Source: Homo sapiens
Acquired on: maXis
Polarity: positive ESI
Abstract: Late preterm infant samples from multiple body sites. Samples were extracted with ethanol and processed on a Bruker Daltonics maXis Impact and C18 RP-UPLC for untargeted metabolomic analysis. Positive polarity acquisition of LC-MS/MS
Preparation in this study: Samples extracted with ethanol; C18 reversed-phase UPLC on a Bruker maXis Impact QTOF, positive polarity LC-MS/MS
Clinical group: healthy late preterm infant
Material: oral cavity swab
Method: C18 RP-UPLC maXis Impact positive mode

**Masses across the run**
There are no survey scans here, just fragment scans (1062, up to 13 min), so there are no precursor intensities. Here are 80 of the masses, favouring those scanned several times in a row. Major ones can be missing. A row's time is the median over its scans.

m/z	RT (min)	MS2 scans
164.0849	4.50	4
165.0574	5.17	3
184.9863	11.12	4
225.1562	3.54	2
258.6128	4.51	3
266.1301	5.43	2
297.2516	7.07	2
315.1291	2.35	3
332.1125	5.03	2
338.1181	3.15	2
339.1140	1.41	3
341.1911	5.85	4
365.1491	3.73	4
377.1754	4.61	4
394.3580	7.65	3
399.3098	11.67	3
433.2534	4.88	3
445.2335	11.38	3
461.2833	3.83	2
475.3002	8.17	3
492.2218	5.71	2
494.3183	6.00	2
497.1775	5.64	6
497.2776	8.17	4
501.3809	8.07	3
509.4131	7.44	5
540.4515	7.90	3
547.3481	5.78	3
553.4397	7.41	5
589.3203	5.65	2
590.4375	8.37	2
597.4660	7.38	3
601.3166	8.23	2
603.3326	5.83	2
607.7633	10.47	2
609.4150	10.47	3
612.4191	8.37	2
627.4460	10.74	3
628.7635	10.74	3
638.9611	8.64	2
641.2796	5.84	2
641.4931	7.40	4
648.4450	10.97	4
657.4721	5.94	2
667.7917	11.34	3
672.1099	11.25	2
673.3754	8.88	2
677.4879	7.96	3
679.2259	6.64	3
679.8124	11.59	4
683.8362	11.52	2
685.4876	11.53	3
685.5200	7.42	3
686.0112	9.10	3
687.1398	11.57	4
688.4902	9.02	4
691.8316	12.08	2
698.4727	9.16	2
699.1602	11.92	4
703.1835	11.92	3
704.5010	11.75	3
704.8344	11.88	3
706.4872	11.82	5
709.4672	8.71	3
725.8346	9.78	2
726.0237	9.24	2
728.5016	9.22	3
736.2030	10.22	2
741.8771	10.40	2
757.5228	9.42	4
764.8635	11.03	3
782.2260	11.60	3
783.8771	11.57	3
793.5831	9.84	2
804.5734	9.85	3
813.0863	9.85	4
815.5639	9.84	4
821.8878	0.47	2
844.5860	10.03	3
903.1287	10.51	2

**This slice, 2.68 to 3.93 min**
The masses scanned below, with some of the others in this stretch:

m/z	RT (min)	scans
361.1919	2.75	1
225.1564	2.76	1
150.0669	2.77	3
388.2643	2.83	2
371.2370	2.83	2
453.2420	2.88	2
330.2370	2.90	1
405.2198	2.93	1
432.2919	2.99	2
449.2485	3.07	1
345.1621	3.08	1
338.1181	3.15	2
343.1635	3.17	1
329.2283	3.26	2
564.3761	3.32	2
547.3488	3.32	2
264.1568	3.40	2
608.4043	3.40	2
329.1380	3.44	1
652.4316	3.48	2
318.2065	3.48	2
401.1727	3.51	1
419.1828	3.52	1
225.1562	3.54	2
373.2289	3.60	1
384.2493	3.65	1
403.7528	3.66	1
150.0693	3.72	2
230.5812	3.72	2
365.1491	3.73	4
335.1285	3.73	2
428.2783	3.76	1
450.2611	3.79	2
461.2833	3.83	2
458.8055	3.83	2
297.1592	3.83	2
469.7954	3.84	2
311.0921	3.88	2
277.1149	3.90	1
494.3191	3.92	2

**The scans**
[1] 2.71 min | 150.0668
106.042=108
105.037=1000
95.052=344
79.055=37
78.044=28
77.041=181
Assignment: Likely formula C7H7N3O ([M+H]+, ion C7H8N3O+). Much of the strong signal is not assigned to this ion.

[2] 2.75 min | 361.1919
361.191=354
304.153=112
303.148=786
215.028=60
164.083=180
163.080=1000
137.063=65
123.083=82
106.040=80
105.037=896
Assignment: Best ion formula, uncertain: C19H26N3O4+. The selected precursor is its M+1 isotope peak.

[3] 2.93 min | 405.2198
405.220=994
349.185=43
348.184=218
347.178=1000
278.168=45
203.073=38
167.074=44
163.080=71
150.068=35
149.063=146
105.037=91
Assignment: Best ion formula, uncertain: C18H33N2O8+. A better scan would help confirm this.
Fragment ions:
  m/z 347.178 C15H27N2O7+ loss of C3H6O
  m/z 405.220 C18H33N2O8+ (precursor)

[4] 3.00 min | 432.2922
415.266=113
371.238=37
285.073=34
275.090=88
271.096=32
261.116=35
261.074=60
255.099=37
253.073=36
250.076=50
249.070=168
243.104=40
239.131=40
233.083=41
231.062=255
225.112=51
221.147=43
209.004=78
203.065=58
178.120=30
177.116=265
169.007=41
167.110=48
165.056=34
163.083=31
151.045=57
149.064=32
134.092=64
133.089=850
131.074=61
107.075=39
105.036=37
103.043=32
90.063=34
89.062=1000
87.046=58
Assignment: Precursor loses NH3 to 415.266. Fragments with one fitting formula: 87.046 C4H7O2+.

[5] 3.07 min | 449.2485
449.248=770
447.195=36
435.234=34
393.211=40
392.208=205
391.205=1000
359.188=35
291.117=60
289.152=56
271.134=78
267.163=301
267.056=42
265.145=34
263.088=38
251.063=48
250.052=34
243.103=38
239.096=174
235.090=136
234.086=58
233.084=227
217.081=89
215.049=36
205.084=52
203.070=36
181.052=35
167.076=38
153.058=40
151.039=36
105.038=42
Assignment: Likely formula C20H36N2O9 ([M+H]+, ion C20H37N2O9+). A better scan would help confirm this.
Fragment ions:
  m/z 217.081 C8H13N2O5+
  m/z 235.090 C15H11N2O+
  m/z 271.134 C17H19O3+
  m/z 291.117 C11H19N2O7+ loss of C9H18O2
  m/z 391.205 C17H31N2O8+ loss of C3H6O
  m/z 449.248 C20H37N2O9+ (precursor)

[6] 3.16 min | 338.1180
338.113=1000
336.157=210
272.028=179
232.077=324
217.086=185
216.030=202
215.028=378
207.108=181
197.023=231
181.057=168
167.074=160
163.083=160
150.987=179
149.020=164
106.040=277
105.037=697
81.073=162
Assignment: Tentative formulas, best first: C15H20N3O4S+, score 0.35.

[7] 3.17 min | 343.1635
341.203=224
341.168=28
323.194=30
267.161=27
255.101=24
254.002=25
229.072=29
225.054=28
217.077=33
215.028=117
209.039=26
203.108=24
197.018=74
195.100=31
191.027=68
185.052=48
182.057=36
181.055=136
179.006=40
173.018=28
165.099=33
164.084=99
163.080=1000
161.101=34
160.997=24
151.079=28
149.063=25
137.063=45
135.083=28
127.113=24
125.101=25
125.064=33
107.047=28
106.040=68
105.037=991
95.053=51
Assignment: Best ion formula, uncertain: C19H23N2O4+. A better scan would help confirm this. Much of the strong signal is not assigned to this ion.

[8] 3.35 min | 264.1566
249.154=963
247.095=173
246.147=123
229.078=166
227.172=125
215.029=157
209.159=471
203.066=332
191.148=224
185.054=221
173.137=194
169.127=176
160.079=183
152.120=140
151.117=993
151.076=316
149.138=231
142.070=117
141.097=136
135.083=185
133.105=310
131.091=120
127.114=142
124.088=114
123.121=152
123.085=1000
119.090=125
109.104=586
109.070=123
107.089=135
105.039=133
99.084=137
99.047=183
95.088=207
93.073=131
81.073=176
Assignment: Precursor loses H2O to 246.147. Fragments with one fitting formula: 149.138 C5H17N4O+.

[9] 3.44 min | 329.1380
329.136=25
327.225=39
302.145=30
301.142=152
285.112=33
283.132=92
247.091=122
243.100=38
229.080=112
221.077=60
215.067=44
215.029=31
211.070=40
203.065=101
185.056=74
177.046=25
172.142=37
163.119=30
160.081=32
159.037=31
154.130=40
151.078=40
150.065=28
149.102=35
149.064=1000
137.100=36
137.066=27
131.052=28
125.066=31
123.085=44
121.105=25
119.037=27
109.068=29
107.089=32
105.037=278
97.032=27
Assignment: Best ion formula, uncertain: C19H21O5+. A better scan would help confirm this. Much of the strong signal is not assigned to this ion.

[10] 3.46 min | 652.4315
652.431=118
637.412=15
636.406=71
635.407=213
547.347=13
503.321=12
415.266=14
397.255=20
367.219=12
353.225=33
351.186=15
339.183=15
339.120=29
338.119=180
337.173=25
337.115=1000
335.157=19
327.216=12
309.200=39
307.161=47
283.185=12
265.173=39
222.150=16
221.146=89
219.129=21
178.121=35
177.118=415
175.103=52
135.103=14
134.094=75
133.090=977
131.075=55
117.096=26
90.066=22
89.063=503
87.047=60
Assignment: Best ion formula, uncertain: C32H62NO12+. This spectrum alone may not be enough to confirm it.
Fragment ions:
  m/z 337.115 C13H21O10+
  m/z 635.407 C32H59O12+ loss of NH3
  m/z 652.431 C32H62NO12+ (precursor)

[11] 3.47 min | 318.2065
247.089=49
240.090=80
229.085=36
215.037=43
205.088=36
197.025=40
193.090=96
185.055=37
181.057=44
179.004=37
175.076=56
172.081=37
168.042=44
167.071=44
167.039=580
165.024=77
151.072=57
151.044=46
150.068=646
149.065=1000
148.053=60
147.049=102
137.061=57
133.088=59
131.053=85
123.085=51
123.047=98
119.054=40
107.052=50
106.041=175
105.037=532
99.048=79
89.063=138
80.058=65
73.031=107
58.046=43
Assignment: The ion is C19H28NO3+. Much of the strong signal is not assigned to this ion.

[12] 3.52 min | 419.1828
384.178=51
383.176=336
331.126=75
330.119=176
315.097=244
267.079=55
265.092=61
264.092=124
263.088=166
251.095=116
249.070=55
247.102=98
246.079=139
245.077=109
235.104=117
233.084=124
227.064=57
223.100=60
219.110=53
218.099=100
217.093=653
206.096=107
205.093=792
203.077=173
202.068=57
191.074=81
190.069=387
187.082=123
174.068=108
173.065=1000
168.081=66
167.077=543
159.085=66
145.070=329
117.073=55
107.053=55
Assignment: Tentative formulas, best first: C22H25F2N2O4+, score 0.87. If right, neutral C22H24F2N2O4, [M+H]+. If C22H25F2N2O4+: peaks explained: 315.097 C17H13F2N2O2+, 263.088 C15H13F2O2+, 246.079 C13H12NO4+, 245.077 C15H11F2O+, 235.104 C13H13F2N2+, 190.069 C8H10F2NO2+.

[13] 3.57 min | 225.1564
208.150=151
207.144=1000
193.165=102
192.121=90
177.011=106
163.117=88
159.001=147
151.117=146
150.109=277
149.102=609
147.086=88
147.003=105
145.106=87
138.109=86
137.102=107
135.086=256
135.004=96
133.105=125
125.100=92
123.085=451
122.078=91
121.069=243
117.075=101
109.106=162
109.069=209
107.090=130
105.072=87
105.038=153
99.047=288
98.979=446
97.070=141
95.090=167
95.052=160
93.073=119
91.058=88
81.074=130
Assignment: Precursor loses H2O to 207.144.

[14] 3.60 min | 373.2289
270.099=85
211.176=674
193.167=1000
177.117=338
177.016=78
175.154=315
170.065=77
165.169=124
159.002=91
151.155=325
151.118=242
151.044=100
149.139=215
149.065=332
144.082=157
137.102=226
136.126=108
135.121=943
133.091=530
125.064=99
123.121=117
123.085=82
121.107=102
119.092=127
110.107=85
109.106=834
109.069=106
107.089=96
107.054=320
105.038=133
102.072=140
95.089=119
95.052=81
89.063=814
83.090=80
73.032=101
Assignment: Precursor loses C6H10O5 to 211.176, C6H12O6 to 193.167. Fragments with one fitting formula: 149.139 C5H17N4O+.

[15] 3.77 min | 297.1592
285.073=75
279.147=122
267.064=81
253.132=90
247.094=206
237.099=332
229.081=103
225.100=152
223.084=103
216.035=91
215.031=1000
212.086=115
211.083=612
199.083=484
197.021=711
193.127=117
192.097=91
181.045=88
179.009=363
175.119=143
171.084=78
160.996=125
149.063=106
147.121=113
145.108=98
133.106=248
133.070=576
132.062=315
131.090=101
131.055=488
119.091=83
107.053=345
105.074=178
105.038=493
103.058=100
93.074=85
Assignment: Best ion formula, uncertain: C18H21N2O2+. A better scan would help confirm this. Much of the strong signal is not assigned to this ion.

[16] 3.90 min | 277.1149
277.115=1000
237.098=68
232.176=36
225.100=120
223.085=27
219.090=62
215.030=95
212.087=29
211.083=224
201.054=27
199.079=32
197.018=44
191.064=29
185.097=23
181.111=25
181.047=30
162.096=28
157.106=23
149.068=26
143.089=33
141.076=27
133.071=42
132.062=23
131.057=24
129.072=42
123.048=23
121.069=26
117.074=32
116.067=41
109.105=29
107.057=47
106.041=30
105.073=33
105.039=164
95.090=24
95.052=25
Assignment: Precursor loses 3 H2O to 223.085, C6H10O4 to 131.057.

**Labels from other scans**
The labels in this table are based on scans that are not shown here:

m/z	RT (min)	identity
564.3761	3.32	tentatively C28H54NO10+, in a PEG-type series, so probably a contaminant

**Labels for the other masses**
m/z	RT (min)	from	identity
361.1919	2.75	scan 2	perhaps an isotope peak of C19H26N3O4+
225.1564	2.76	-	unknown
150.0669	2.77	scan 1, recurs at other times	probably C7H7N3O [M+H]+ (the spectrum may be mixed) (perhaps background, or a peak's tail)
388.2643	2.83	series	likely an ethoxylated polymer, one of a series with steps of C2H4O
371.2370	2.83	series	likely an ethoxylated polymer, one of a series with steps of C2H4O
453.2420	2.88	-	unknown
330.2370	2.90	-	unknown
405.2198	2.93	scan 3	tentatively C18H33N2O8+
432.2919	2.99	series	likely an ethoxylated polymer, one of a series with steps of C2H4O
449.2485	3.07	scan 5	probably C20H36N2O9 [M+H]+
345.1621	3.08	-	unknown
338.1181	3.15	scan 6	unknown
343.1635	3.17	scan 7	tentatively C19H23N2O4+ (the spectrum may be mixed)
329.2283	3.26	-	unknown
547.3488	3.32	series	likely an ethoxylated polymer, one of a series with steps of C2H4O
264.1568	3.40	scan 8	unknown
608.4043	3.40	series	likely an ethoxylated polymer, one of a series with steps of C2H4O
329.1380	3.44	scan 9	tentatively C19H21O5+ (the spectrum may be mixed)
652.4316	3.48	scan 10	tentatively C32H62NO12+, in a PEG-type series, so probably a contaminant
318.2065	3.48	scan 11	probably C19H28NO3+ (the spectrum may be mixed)
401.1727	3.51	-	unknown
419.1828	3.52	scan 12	unknown
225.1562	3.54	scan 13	unknown
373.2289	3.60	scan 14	unknown
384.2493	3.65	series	likely an ethoxylated polymer, one of a series with steps of C2H4O
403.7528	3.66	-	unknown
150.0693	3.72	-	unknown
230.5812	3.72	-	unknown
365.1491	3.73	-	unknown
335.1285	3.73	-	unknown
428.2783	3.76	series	likely an ethoxylated polymer, one of a series with steps of C2H4O
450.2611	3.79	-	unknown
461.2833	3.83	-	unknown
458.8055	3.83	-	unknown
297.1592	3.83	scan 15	tentatively C18H21N2O2+ (the spectrum may be mixed)
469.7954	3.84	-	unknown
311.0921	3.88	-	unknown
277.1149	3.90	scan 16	unknown
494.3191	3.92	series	likely an ethoxylated polymer, one of a series with steps of C2H4O